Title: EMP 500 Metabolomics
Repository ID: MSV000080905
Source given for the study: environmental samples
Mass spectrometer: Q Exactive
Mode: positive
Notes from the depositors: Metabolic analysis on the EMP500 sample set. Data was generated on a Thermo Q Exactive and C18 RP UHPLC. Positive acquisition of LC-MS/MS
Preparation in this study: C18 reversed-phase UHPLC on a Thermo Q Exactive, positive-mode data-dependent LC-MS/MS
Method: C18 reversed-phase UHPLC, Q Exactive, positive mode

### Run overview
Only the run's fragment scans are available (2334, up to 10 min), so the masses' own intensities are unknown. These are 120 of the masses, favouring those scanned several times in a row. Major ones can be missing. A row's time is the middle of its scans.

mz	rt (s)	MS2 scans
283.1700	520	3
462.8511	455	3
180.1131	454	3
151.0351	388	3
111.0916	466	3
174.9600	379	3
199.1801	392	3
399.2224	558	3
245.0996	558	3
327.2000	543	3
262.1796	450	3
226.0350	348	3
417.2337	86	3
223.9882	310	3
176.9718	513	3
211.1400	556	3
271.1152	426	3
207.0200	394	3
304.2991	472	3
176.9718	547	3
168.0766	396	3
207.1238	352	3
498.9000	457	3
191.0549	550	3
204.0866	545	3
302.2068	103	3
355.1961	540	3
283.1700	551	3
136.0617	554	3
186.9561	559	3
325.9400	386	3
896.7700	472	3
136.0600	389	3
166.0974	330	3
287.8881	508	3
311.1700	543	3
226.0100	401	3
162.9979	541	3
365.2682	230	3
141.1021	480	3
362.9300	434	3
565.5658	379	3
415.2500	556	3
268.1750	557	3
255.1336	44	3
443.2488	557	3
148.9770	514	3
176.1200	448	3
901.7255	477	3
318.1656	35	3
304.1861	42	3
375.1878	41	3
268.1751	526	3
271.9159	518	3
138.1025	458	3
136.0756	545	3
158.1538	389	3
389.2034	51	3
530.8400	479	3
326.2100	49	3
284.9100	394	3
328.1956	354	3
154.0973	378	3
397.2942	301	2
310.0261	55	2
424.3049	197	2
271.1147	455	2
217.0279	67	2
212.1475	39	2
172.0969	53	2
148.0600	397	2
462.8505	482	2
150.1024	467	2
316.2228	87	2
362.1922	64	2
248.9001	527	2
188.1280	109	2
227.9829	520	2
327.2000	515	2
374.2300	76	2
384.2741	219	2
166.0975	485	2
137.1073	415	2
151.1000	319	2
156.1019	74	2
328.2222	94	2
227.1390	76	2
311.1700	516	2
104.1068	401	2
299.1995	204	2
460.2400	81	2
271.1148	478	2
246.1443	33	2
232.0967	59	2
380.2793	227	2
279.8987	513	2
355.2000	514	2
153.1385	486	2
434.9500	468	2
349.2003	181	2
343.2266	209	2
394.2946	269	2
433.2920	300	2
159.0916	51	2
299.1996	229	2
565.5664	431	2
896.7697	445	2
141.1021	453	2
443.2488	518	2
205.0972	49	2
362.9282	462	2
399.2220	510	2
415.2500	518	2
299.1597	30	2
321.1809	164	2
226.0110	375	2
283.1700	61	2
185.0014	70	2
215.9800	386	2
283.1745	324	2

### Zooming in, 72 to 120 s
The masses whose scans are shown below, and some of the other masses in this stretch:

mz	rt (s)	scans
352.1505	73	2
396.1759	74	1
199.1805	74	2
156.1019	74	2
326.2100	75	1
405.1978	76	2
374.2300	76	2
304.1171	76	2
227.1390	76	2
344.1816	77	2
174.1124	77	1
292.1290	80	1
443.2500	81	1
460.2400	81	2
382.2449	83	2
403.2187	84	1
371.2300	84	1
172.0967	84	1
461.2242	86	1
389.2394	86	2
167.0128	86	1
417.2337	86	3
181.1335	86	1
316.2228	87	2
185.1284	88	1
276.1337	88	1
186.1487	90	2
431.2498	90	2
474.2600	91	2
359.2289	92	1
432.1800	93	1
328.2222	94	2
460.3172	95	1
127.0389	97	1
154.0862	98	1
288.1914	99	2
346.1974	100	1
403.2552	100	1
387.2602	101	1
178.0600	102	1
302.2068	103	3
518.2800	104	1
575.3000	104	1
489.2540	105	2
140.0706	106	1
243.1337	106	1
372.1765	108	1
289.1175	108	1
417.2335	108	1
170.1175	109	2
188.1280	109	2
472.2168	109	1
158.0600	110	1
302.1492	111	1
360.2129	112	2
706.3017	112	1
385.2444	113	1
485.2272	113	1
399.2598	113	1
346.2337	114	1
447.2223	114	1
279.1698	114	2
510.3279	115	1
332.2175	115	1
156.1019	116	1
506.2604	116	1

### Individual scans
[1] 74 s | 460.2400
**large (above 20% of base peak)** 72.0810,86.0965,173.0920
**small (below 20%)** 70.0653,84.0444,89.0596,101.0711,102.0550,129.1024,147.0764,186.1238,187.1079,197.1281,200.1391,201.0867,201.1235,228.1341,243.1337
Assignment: Likely formula C19H33N5O8 ([M+H]+, ion C19H34N5O8+).
Assigned peaks:
70.0653: C4H8N+
72.0810: C4H10N+
84.0444: C4H6NO+
86.0965: C5H12N+
89.0596: C4H9O2+
101.0711: C4H9N2O+
102.0550: C4H8NO2+
129.1024: C6H13N2O+
147.0764: C5H11N2O3+
173.0920: C7H13N2O3+
186.1238: C8H16N3O2+
187.1079: C8H15N2O3+
197.1281: C10H17N2O2+
200.1391: C9H18N3O2+
201.0867: C8H13N2O4+
201.1235: C9H17N2O3+
228.1341: C10H18N3O3+
243.1337: C11H19N2O4+

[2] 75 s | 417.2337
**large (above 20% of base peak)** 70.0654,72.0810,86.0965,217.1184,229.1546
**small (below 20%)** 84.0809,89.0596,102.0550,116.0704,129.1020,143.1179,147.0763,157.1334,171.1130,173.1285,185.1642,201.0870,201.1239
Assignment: Likely formula C18H32N4O7 ([M+H]+, ion C18H33N4O7+).
Assigned peaks:
70.0654: C4H8N+
72.0810: C4H10N+
84.0809: C5H10N+
86.0965: C5H12N+
89.0596: C4H9O2+
102.0550: C4H8NO2+
116.0704: C5H10NO2+
129.1020: C6H13N2O+
143.1179: C7H15N2O+
147.0763: C5H11N2O3+
157.1334: C8H17N2O+
171.1130: C8H15N2O2+
173.1285: C8H17N2O2+
185.1642: C10H21N2O+
201.0870: C8H13N2O4+
201.1239: C9H17N2O3+
217.1184: C9H17N2O4+
229.1546: C11H21N2O3+

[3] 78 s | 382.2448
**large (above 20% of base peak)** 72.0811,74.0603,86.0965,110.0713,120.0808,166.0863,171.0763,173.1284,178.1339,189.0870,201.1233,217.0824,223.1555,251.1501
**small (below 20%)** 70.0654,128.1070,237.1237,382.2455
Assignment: [M+H]+ of C18H31N5O4; a weak lead is CCC(C)C(NC(=O)C(Cc1cnc[nH]1)NC(=O)C(N)CC(C)C)C(=O)O or something close to it. Class: Polypeptides.
Assigned peaks:
70.0654: C4H8N+
72.0811: C4H10N+
74.0603: C3H8NO+
86.0965: C5H12N+
110.0713: C5H8N3+
120.0808: C8H10N+
128.1070: C7H14NO+
166.0863: C9H12NO2+
171.0763: C7H11N2O3+
173.1284: C8H17N2O2+
178.1339: C10H16N3+
189.0870: C7H13N2O4+
201.1233: C9H17N2O3+
223.1555: C11H19N4O+
237.1237: C12H17N2O3+
251.1501: C12H19N4O2+
382.2455: C18H32N5O4+ (precursor)

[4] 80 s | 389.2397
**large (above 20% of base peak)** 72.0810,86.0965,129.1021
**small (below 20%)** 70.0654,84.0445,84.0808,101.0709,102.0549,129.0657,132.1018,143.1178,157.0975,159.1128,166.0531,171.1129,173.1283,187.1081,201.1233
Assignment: Likely formula C17H32N4O6 ([M+H]+, ion C17H33N4O6+). Class: Polypeptides.
Assigned peaks:
70.0654: C4H8N+
72.0810: C4H10N+
84.0445: C4H6NO+
84.0808: C5H10N+
86.0965: C5H12N+
101.0709: C4H9N2O+
102.0549: C4H8NO2+
129.0657: C5H9N2O2+
129.1021: C6H13N2O+
132.1018: C6H14NO2+
143.1178: C7H15N2O+
157.0975: C7H13N2O2+
159.1128: C7H15N2O2+
166.0531: C11H6N2+•
171.1129: C8H15N2O2+
173.1283: C8H17N2O2+
187.1081: C8H15N2O3+
201.1233: C9H17N2O3+

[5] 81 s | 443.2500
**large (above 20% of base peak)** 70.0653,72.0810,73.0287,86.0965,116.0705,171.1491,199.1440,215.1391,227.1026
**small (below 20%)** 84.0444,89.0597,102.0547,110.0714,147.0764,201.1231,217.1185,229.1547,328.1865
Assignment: Likely formula C20H34N4O7 ([M+H]+, ion C20H35N4O7+). Class: Carboxylic acids and derivatives.
Ranked candidates for C20H34N4O7 [M+H]+:
CC(C)C(N)C(=O)NC(C(=O)NC(CCC(=O)O)C(=O)N1CCCC1C(=O)O)C(C)C (in silico): 0.18
something else: 0.82
Assigned peaks:
70.0653: C4H8N+
72.0810: C4H10N+
73.0287: C3H5O2+
84.0444: C4H6NO+
86.0965: C5H12N+
89.0597: C4H9O2+
102.0547: C4H8NO2+
110.0714: C5H8N3+
116.0705: C5H10NO2+
147.0764: C5H11N2O3+
171.1491: C9H19N2O+
199.1440: C10H19N2O2+
201.1231: C9H17N2O3+
215.1391: C10H19N2O3+
217.1185: C9H17N2O4+
227.1026: C10H15N2O4+
229.1547: C11H21N2O3+
328.1865: C15H26N3O5+

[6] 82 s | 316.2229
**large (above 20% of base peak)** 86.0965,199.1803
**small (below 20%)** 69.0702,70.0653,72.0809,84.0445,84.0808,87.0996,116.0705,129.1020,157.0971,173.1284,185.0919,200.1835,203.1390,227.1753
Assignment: Likely formula C15H29N3O4 ([M+H]+, ion C15H30N3O4+).
Assigned peaks:
70.0653: C4H8N+
72.0809: C4H10N+
86.0965: C5H12N+
116.0705: C5H10NO2+
157.0971: C7H13N2O2+
173.1284: C8H17N2O2+
185.0919: C8H13N2O3+
199.1803: C11H23N2O+
203.1390: C9H19N2O3+
227.1753: C12H23N2O2+

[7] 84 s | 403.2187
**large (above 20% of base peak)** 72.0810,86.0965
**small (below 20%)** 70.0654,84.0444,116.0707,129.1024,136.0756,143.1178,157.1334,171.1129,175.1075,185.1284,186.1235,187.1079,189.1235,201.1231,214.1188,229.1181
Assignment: Likely formula C17H30N4O7 ([M+H]+, ion C17H31N4O7+).
Ranked candidates for C17H30N4O7 [M+H]+:
CC(C)CC(NC(=O)CN)C(=O)NC(C(=O)NC(CC(=O)O)C(=O)O)C(C)C (in silico): 0.07
CCC(C)C(NC(=O)CN)C(=O)NC(C(=O)NC(CC(=O)O)C(=O)O)C(C)C (in silico): 0.04
something else: 0.89
Assigned peaks:
70.0654: C4H8N+
72.0810: C4H10N+
84.0444: C4H6NO+
86.0965: C5H12N+
116.0707: C5H10NO2+
129.1024: C6H13N2O+
136.0756: C8H10NO+
143.1178: C7H15N2O+
157.1334: C8H17N2O+
171.1129: C8H15N2O2+
175.1075: C7H15N2O3+
185.1284: C9H17N2O2+
186.1235: C8H16N3O2+
187.1079: C8H15N2O3+
189.1235: C8H17N2O3+
201.1231: C9H17N2O3+
214.1188: C9H16N3O3+
229.1181: C10H17N2O4+

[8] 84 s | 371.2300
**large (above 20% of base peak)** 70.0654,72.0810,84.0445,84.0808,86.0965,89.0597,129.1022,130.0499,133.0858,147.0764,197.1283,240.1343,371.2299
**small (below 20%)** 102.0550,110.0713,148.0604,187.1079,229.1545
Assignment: Ion formula C17H31N4O5+; adduct and structure open.
Assigned peaks:
70.0654: C4H8N+
72.0810: C4H10N+
84.0445: C4H6NO+
84.0808: C5H10N+
86.0965: C5H12N+
102.0550: C4H8NO2+
110.0713: C5H8N3+
129.1022: C6H13N2O+
130.0499: C5H8NO3+
147.0764: C5H11N2O3+
148.0604: C5H10NO4+
187.1079: C8H15N2O3+
197.1283: C10H17N2O2+
229.1545: C11H21N2O3+
240.1343: C11H18N3O3+
371.2299: C17H31N4O5+ (precursor)

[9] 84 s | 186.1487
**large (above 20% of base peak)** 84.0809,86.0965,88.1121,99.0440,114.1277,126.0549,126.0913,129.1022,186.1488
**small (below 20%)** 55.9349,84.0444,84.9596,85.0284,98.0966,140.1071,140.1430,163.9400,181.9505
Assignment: Likely formula C10H19NO2 ([M+H]+, ion C10H20NO2+).
Assigned peaks:
84.0444: C4H6NO+
84.0809: C5H10N+
85.0284: C4H5O2+
86.0965: C5H12N+
88.1121: C5H14N+
98.0966: C6H12N+
99.0440: C5H7O2+
114.1277: C7H16N+
126.0913: C7H12NO+
140.1071: C8H14NO+
140.1430: C9H18N+
186.1488: C10H20NO2+ (precursor)

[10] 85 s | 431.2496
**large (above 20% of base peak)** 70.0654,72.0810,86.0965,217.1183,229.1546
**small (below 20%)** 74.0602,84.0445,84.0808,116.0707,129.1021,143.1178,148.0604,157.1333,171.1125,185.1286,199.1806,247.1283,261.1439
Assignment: Likely formula C19H34N4O7 ([M+H]+, ion C19H35N4O7+).
Assigned peaks:
70.0654: C4H8N+
72.0810: C4H10N+
74.0602: C3H8NO+
84.0445: C4H6NO+
84.0808: C5H10N+
86.0965: C5H12N+
116.0707: C5H10NO2+
129.1021: C6H13N2O+
143.1178: C7H15N2O+
148.0604: C5H10NO4+
157.1333: C8H17N2O+
171.1125: C8H15N2O2+
185.1286: C9H17N2O2+
199.1806: C11H23N2O+
217.1183: C9H17N2O4+
229.1546: C11H21N2O3+
247.1283: C10H19N2O5+
261.1439: C11H21N2O5+

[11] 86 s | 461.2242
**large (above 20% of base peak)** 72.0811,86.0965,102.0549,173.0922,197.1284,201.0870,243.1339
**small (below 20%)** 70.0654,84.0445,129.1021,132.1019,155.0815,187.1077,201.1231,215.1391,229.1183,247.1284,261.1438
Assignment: Likely formula C19H32N4O9 ([M+H]+, ion C19H33N4O9+). Class: Polypeptides.
Assigned peaks:
70.0654: C4H8N+
72.0811: C4H10N+
84.0445: C4H6NO+
86.0965: C5H12N+
102.0549: C4H8NO2+
129.1021: C6H13N2O+
132.1019: C6H14NO2+
155.0815: C7H11N2O2+
173.0922: C7H13N2O3+
187.1077: C8H15N2O3+
197.1284: C10H17N2O2+
201.0870: C8H13N2O4+
201.1231: C9H17N2O3+
215.1391: C10H19N2O3+
229.1183: C10H17N2O4+
243.1339: C11H19N2O4+
247.1284: C10H19N2O5+
261.1438: C11H21N2O5+

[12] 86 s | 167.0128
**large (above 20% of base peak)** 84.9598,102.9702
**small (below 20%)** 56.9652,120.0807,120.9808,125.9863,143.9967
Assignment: Likely calcium adduct ion: CaC5H7N2O2+.

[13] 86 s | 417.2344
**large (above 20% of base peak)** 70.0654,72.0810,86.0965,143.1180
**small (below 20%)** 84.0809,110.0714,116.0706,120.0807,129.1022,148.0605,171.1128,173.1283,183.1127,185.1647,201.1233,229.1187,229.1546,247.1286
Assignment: Likely formula C18H32N4O7 ([M+H]+, ion C18H33N4O7+). Class: Polypeptides.
Assigned peaks:
70.0654: C4H8N+
72.0810: C4H10N+
84.0809: C5H10N+
86.0965: C5H12N+
110.0714: C5H8N3+
116.0706: C5H10NO2+
120.0807: C8H10N+
129.1022: C6H13N2O+
143.1180: C7H15N2O+
148.0605: C5H10NO4+
171.1128: C8H15N2O2+
173.1283: C8H17N2O2+
183.1127: C9H15N2O2+
185.1647: C10H21N2O+
201.1233: C9H17N2O3+
229.1187: C10H17N2O4+
229.1546: C11H21N2O3+
247.1286: C10H19N2O5+

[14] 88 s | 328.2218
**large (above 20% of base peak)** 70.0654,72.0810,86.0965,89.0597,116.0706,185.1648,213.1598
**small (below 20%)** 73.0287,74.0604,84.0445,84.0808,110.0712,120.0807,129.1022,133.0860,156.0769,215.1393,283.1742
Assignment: Likely formula C16H29N3O4 ([M+H]+, ion C16H30N3O4+). Class: Carboxylic acids and derivatives.
Ranked candidates for C16H29N3O4 [M+H]+:
Ile-Val-Pro, CCC(C)C(N)C(=O)NC(C(=O)N1CCCC1C(=O)O)C(C)C: 0.10
Val-Ile-Pro, CCC(C)C(NC(=O)C(N)C(C)C)C(=O)N1CCCC1C(=O)O: 0.08
Leu-Val-Pro, CC(C)CC(N)C(=O)NC(C(=O)N1CCCC1C(=O)O)C(C)C: 0.06
Val-Leu-Pro, CC(C)CC(NC(=O)C(N)C(C)C)C(=O)N1CCCC1C(=O)O: 0.04
something else: 0.72
Assigned peaks:
70.0654: C4H8N+
72.0810: C4H10N+
73.0287: C3H5O2+
74.0604: C3H8NO+
84.0445: C4H6NO+
84.0808: C5H10N+
86.0965: C5H12N+
110.0712: C5H8N3+
116.0706: C5H10NO2+
120.0807: C8H10N+
129.1022: C6H13N2O+
185.1648: C10H21N2O+
213.1598: C11H21N2O2+
215.1393: C10H19N2O3+

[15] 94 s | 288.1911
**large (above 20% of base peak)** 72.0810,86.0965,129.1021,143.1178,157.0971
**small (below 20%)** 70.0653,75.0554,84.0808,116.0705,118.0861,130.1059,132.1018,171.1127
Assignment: Likely formula C13H25N3O4 ([M+H]+, ion C13H26N3O4+). Class: Carboxylic acids and derivatives.
Ranked candidates for C13H25N3O4 [M+H]+:
Gly-Val-Leu, CC(C)CC(NC(=O)C(NC(=O)CN)C(C)C)C(=O)O: 0.32
Gly-Val-Ile, CCC(C)C(NC(=O)C(NC(=O)CN)C(C)C)C(=O)O: 0.07
something else: 0.61
Assigned peaks:
72.0810: C4H10N+
86.0965: C5H12N+
129.1021: C6H13N2O+
132.1018: C6H14NO2+
143.1178: C7H15N2O+
157.0971: C7H13N2O2+
171.1127: C8H15N2O2+

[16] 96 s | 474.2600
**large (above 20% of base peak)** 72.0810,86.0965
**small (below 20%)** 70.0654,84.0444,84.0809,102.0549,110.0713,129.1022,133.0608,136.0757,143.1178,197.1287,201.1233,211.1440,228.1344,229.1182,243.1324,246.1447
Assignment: By mass alone: 136.0757 C8H10NO+, 110.0713 C5H8N3+, 102.0549 C4H8NO2+, 86.0965 C5H12N+, 84.0809 C5H10N+, 84.0444 C4H6NO+, 72.0810 C4H10N+, 70.0654 C4H8N+. Candidate ion formulas, none certain: C25H36N3O6+, score 0.14.

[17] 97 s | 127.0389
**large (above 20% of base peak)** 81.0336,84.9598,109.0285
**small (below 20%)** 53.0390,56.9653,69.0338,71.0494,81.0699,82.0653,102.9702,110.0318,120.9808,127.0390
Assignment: Ion formula C6H7O3+; adduct and structure open.
Assigned peaks:
81.0336: C5H5O+
109.0285: C6H5O2+
127.0390: C6H7O3+ (precursor)

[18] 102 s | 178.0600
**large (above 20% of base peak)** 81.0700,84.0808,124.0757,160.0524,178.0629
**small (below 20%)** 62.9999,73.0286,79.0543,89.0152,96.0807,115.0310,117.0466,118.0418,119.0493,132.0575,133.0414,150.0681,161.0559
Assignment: Likely formula C7H12ClNO2 ([M+H]+, ion C7H13ClNO2+).
Assigned peaks:
73.0286: C3H5O2+
79.0543: C6H7+
81.0700: C6H9+
84.0808: C5H10N+
89.0152: C4H6Cl+
96.0807: C6H10N+
115.0310: C6H8Cl+
117.0466: C6H10Cl+
118.0418: C5H9ClN+
124.0757: C7H10NO+
132.0575: C6H11ClN+
133.0414: C6H10ClO+
160.0524: C7H11ClNO+
178.0629: C7H13ClNO2+ (precursor)

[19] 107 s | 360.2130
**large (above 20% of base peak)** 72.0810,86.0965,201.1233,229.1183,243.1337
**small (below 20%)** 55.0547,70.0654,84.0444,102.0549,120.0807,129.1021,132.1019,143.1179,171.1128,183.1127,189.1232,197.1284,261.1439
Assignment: Likely formula C16H29N3O6 ([M+H]+, ion C16H30N3O6+).
Ranked candidates for C16H29N3O6 [M+H]+:
Val-Glu-Ile, CCC(C)C(NC(=O)C(CCC(=O)O)NC(=O)C(N)C(C)C)C(=O)O: 0.07
Glu-Val-Ile, CCC(C)C(NC(=O)C(NC(=O)C(N)CCC(=O)O)C(C)C)C(=O)O: 0.03
something else: 0.90
Assigned peaks:
70.0654: C4H8N+
72.0810: C4H10N+
84.0444: C4H6NO+
86.0965: C5H12N+
102.0549: C4H8NO2+
132.1019: C6H14NO2+
143.1179: C7H15N2O+
171.1128: C8H15N2O2+
183.1127: C9H15N2O2+
189.1232: C8H17N2O3+
197.1284: C10H17N2O2+
201.1233: C9H17N2O3+
229.1183: C10H17N2O4+
243.1337: C11H19N2O4+
261.1439: C11H21N2O5+

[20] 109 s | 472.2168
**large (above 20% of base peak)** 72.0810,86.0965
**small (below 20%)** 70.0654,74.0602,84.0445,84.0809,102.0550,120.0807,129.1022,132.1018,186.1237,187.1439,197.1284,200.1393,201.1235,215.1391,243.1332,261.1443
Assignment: By mass alone: 129.1022 C6H13N2O+, 120.0807 C8H10N+, 102.0550 C4H8NO2+, 86.0965 C5H12N+, 84.0809 C5H10N+, 84.0445 C4H6NO+, 74.0602 C3H8NO+, 72.0810 C4H10N+, 70.0654 C4H8N+.

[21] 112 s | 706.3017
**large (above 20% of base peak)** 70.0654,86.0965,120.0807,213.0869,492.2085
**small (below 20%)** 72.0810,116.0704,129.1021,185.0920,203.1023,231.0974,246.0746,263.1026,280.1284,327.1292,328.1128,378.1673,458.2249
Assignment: By mass alone: 120.0807 C8H10N+, 116.0704 C5H10NO2+, 86.0965 C5H12N+, 72.0810 C4H10N+, 70.0654 C4H8N+.

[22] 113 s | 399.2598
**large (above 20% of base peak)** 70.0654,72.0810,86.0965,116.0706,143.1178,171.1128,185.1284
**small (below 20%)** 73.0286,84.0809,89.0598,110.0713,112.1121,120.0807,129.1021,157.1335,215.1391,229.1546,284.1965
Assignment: [M+H]+ of C19H34N4O5; a weak lead is CCC(C)C(NC(=O)C1CCCN1C(=O)C(NC(=O)C(C)N)C(C)C)C(=O)O or something close to it.
Ranked candidates for C19H34N4O5 [M+H]+:
CCC(C)C(NC(=O)C1CCCN1C(=O)C(NC(=O)C(C)N)C(C)C)C(=O)O: 0.12
CCC(C)C(NC(=O)C1CCCN1C(=O)C(C)NC(=O)C(N)C(C)C)C(=O)O (in silico): 0.04
something else: 0.84
Assigned peaks:
70.0654: C4H8N+
72.0810: C4H10N+
73.0286: C3H5O2+
84.0809: C5H10N+
86.0965: C5H12N+
110.0713: C5H8N3+
112.1121: C7H14N+
116.0706: C5H10NO2+
120.0807: C8H10N+
129.1021: C6H13N2O+
143.1178: C7H15N2O+
157.1335: C8H17N2O+
171.1128: C8H15N2O2+
185.1284: C9H17N2O2+
215.1391: C10H19N2O3+
229.1546: C11H21N2O3+
284.1965: C14H26N3O3+

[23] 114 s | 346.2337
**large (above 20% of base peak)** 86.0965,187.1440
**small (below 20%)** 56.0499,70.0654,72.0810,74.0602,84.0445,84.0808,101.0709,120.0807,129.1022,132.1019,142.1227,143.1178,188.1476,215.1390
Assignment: Likely formula C16H31N3O5 ([M+H]+, ion C16H32N3O5+). Class: Polypeptides.
Ranked candidates for C16H31N3O5 [M+H]+:
Thr-Ile-Ile, CCC(C)C(NC(=O)C(NC(=O)C(N)C(C)O)C(C)CC)C(=O)O: 0.13
Thr-Ile-Leu, CCC(C)C(NC(=O)C(N)C(C)O)C(=O)NC(CC(C)C)C(=O)O: 0.07
Thr-Leu-Ile, CCC(C)C(NC(=O)C(CC(C)C)NC(=O)C(N)C(C)O)C(=O)O: 0.05
something else: 0.75
Assigned peaks:
70.0654: C4H8N+
74.0602: C3H8NO+
86.0965: C5H12N+
101.0709: C4H9N2O+
120.0807: C8H10N+
142.1227: C8H16NO+
143.1178: C7H15N2O+
187.1440: C9H19N2O2+
215.1390: C10H19N2O3+

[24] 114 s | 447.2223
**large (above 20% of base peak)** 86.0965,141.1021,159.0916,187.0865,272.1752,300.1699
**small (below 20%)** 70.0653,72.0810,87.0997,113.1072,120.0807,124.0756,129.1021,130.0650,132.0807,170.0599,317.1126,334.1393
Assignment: [M+H]+ of C22H30N4O6; a weak lead is CCC(C)C(N)C(=O)NC(Cc1c[nH]c2ccccc12)C(=O)NC(CCC(=O)O)C(=O)O or something close to it. Class: Polypeptides.
Ranked candidates for C22H30N4O6 [M+H]+:
CCC(C)C(N)C(=O)NC(Cc1c[nH]c2ccccc12)C(=O)NC(CCC(=O)O)C(=O)O: 0.32
CC(C)CC(N)C(=O)NC(Cc1c[nH]c2ccccc12)C(=O)NC(CCC(=O)O)C(=O)O: 0.05
something else: 0.63
Assigned peaks:
70.0653: C4H8N+
72.0810: C4H10N+
86.0965: C5H12N+
113.1072: C6H13N2+
120.0807: C8H10N+
124.0756: C7H10NO+
129.1021: C6H13N2O+
130.0650: C9H8N+
132.0807: C9H10N+
141.1021: C7H13N2O+
159.0916: C10H11N2+
170.0599: C11H8NO+
187.0865: C11H11N2O+
272.1752: C16H22N3O+
300.1699: C17H22N3O2+
317.1126: C16H17N2O5+
334.1393: C16H20N3O5+

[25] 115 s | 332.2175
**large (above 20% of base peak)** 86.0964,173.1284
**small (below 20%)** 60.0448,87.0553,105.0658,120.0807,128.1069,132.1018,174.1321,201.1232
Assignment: Likely formula C15H29N3O5 ([M+H]+, ion C15H30N3O5+). Class: Carboxylic acids and derivatives.
Ranked candidates for C15H29N3O5 [M+H]+:
Ser-Ile-Ile, CCC(C)C(NC(=O)C(NC(=O)C(N)CO)C(C)CC)C(=O)O: 0.16
Ser-Ile-Leu, CCC(C)C(NC(=O)C(N)CO)C(=O)NC(CC(C)C)C(=O)O: 0.10
Ser-Leu-Leu, CC(C)CC(NC(=O)C(CC(C)C)NC(=O)C(N)CO)C(=O)O: 0.04
Ser-Leu-Ile, CCC(C)C(NC(=O)C(CC(C)C)NC(=O)C(N)CO)C(=O)O: 0.04
something else: 0.66
Assigned peaks:
60.0448: C2H6NO+
86.0964: C5H12N+
87.0553: C3H7N2O+
120.0807: C8H10N+
128.1069: C7H14NO+
132.1018: C6H14NO2+
173.1284: C8H17N2O2+
201.1232: C9H17N2O3+

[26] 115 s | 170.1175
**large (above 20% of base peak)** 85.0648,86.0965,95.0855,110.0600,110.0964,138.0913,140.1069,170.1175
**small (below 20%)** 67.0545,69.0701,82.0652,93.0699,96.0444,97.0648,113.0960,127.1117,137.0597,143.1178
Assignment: Likely formula C9H15NO2 ([M+H]+, ion C9H16NO2+).
Assigned peaks:
67.0545: C5H7+
69.0701: C5H9+
82.0652: C5H8N+
85.0648: C5H9O+
86.0965: C5H12N+
93.0699: C7H9+
95.0855: C7H11+
96.0444: C5H6NO+
97.0648: C6H9O+
110.0600: C6H8NO+
110.0964: C7H12N+
113.0960: C7H13O+
127.1117: C8H15O+
138.0913: C8H12NO+
140.1069: C8H14NO+
170.1175: C9H16NO2+ (precursor)

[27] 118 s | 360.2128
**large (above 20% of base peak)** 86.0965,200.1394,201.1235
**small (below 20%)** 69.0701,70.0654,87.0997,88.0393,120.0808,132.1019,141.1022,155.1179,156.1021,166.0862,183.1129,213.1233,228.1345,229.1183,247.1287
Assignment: Likely formula C16H29N3O6 ([M+H]+, ion C16H30N3O6+).
Ranked candidates for C16H29N3O6 [M+H]+:
Ile-Asp-Ile, CCC(C)C(N)C(=O)NC(CC(=O)O)C(=O)NC(C(=O)O)C(C)CC: 0.13
Leu-Asp-Ile, CCC(C)C(NC(=O)C(CC(=O)O)NC(=O)C(N)CC(C)C)C(=O)O: 0.08
Ile-Asp-Leu, CCC(C)C(N)C(=O)NC(CC(=O)O)C(=O)NC(CC(C)C)C(=O)O: 0.06
Leu-Asp-Leu, CC(C)CC(N)C(=O)NC(CC(=O)O)C(=O)NC(CC(C)C)C(=O)O: 0.06
something else: 0.67
Assigned peaks:
70.0654: C4H8N+
86.0965: C5H12N+
132.1019: C6H14NO2+
141.1022: C7H13N2O+
155.1179: C8H15N2O+
183.1129: C9H15N2O2+
200.1394: C9H18N3O2+
201.1235: C9H17N2O3+
228.1345: C10H18N3O3+
229.1183: C10H17N2O4+
247.1287: C10H19N2O5+

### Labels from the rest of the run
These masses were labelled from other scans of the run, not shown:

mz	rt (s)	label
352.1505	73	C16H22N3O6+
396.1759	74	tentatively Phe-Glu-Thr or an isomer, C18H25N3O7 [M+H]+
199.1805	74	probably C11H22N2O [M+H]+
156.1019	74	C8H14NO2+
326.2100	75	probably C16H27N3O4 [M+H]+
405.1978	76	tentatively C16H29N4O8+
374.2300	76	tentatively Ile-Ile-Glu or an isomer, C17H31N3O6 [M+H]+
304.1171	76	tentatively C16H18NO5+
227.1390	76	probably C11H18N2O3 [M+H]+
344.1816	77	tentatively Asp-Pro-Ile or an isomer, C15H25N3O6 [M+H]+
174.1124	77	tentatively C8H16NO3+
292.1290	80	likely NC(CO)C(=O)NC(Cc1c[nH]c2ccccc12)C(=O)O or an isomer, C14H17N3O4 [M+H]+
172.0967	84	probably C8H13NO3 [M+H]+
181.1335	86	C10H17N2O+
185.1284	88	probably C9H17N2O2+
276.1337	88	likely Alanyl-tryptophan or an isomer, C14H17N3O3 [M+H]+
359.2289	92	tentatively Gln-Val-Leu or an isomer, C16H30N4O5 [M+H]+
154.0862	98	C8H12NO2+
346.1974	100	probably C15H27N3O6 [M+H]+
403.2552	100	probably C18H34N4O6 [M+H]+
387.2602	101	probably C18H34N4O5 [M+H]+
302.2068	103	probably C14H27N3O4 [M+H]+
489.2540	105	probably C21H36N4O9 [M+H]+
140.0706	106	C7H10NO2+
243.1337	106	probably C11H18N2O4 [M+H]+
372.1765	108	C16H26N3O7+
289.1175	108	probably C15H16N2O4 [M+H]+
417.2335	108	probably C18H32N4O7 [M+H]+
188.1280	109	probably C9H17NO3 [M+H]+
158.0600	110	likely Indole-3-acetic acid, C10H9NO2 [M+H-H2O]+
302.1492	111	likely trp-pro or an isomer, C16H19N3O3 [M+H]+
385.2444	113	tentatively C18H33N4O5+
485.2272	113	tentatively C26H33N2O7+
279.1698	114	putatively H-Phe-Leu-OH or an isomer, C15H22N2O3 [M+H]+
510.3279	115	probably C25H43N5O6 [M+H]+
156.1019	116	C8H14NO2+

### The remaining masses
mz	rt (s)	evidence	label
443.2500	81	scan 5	probably C20H34N4O7 [M+H]+
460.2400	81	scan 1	probably C19H33N5O8 [M+H]+
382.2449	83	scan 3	tentatively CCC(C)C(NC(=O)C(Cc1cnc[nH]1)NC(=O)C(N)CC(C)C)C(=O)O or an isomer, C18H31N5O4 [M+H]+
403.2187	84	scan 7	probably C17H30N4O7 [M+H]+
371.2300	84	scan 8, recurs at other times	C17H31N4O5+ (perhaps background, or a peak's tail)
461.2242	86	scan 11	probably C19H32N4O9 [M+H]+
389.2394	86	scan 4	probably C17H32N4O6 [M+H]+
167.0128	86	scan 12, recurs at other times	probably a calcium adduct ion (perhaps background, or a peak's tail)
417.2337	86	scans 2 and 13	probably C18H32N4O7 [M+H]+
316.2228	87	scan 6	probably C15H29N3O4 [M+H]+
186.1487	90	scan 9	probably C10H19NO2 [M+H]+
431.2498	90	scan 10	probably C19H34N4O7 [M+H]+
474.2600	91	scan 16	not assigned
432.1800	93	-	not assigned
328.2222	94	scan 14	probably C16H29N3O4 [M+H]+
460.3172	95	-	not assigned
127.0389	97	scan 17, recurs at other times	C6H7O3+ (perhaps background, or a peak's tail)
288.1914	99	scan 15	probably C13H25N3O4 [M+H]+
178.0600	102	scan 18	probably C7H12ClNO2 [M+H]+
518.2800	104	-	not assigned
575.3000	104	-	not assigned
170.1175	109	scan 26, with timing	probably [M+H-H2O]+ of the molecule that gives 188.1280 (C9H17NO3)
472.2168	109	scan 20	not assigned
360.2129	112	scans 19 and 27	probably C16H29N3O6 [M+H]+
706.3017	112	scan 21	not assigned
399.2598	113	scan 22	tentatively CCC(C)C(NC(=O)C1CCCN1C(=O)C(NC(=O)C(C)N)C(C)C)C(=O)O or an isomer, C19H34N4O5 [M+H]+
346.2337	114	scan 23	probably C16H31N3O5 [M+H]+
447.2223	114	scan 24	tentatively CCC(C)C(N)C(=O)NC(Cc1c[nH]c2ccccc12)C(=O)NC(CCC(=O)O)C(=O)O or an isomer, C22H30N4O6 [M+H]+
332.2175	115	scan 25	probably C15H29N3O5 [M+H]+
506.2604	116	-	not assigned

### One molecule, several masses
- At 109 s, 2 masses probably come from one molecule, C9H17NO3: 188.1280 [M+H]+ and 170.1175 [M+H-H2O]+.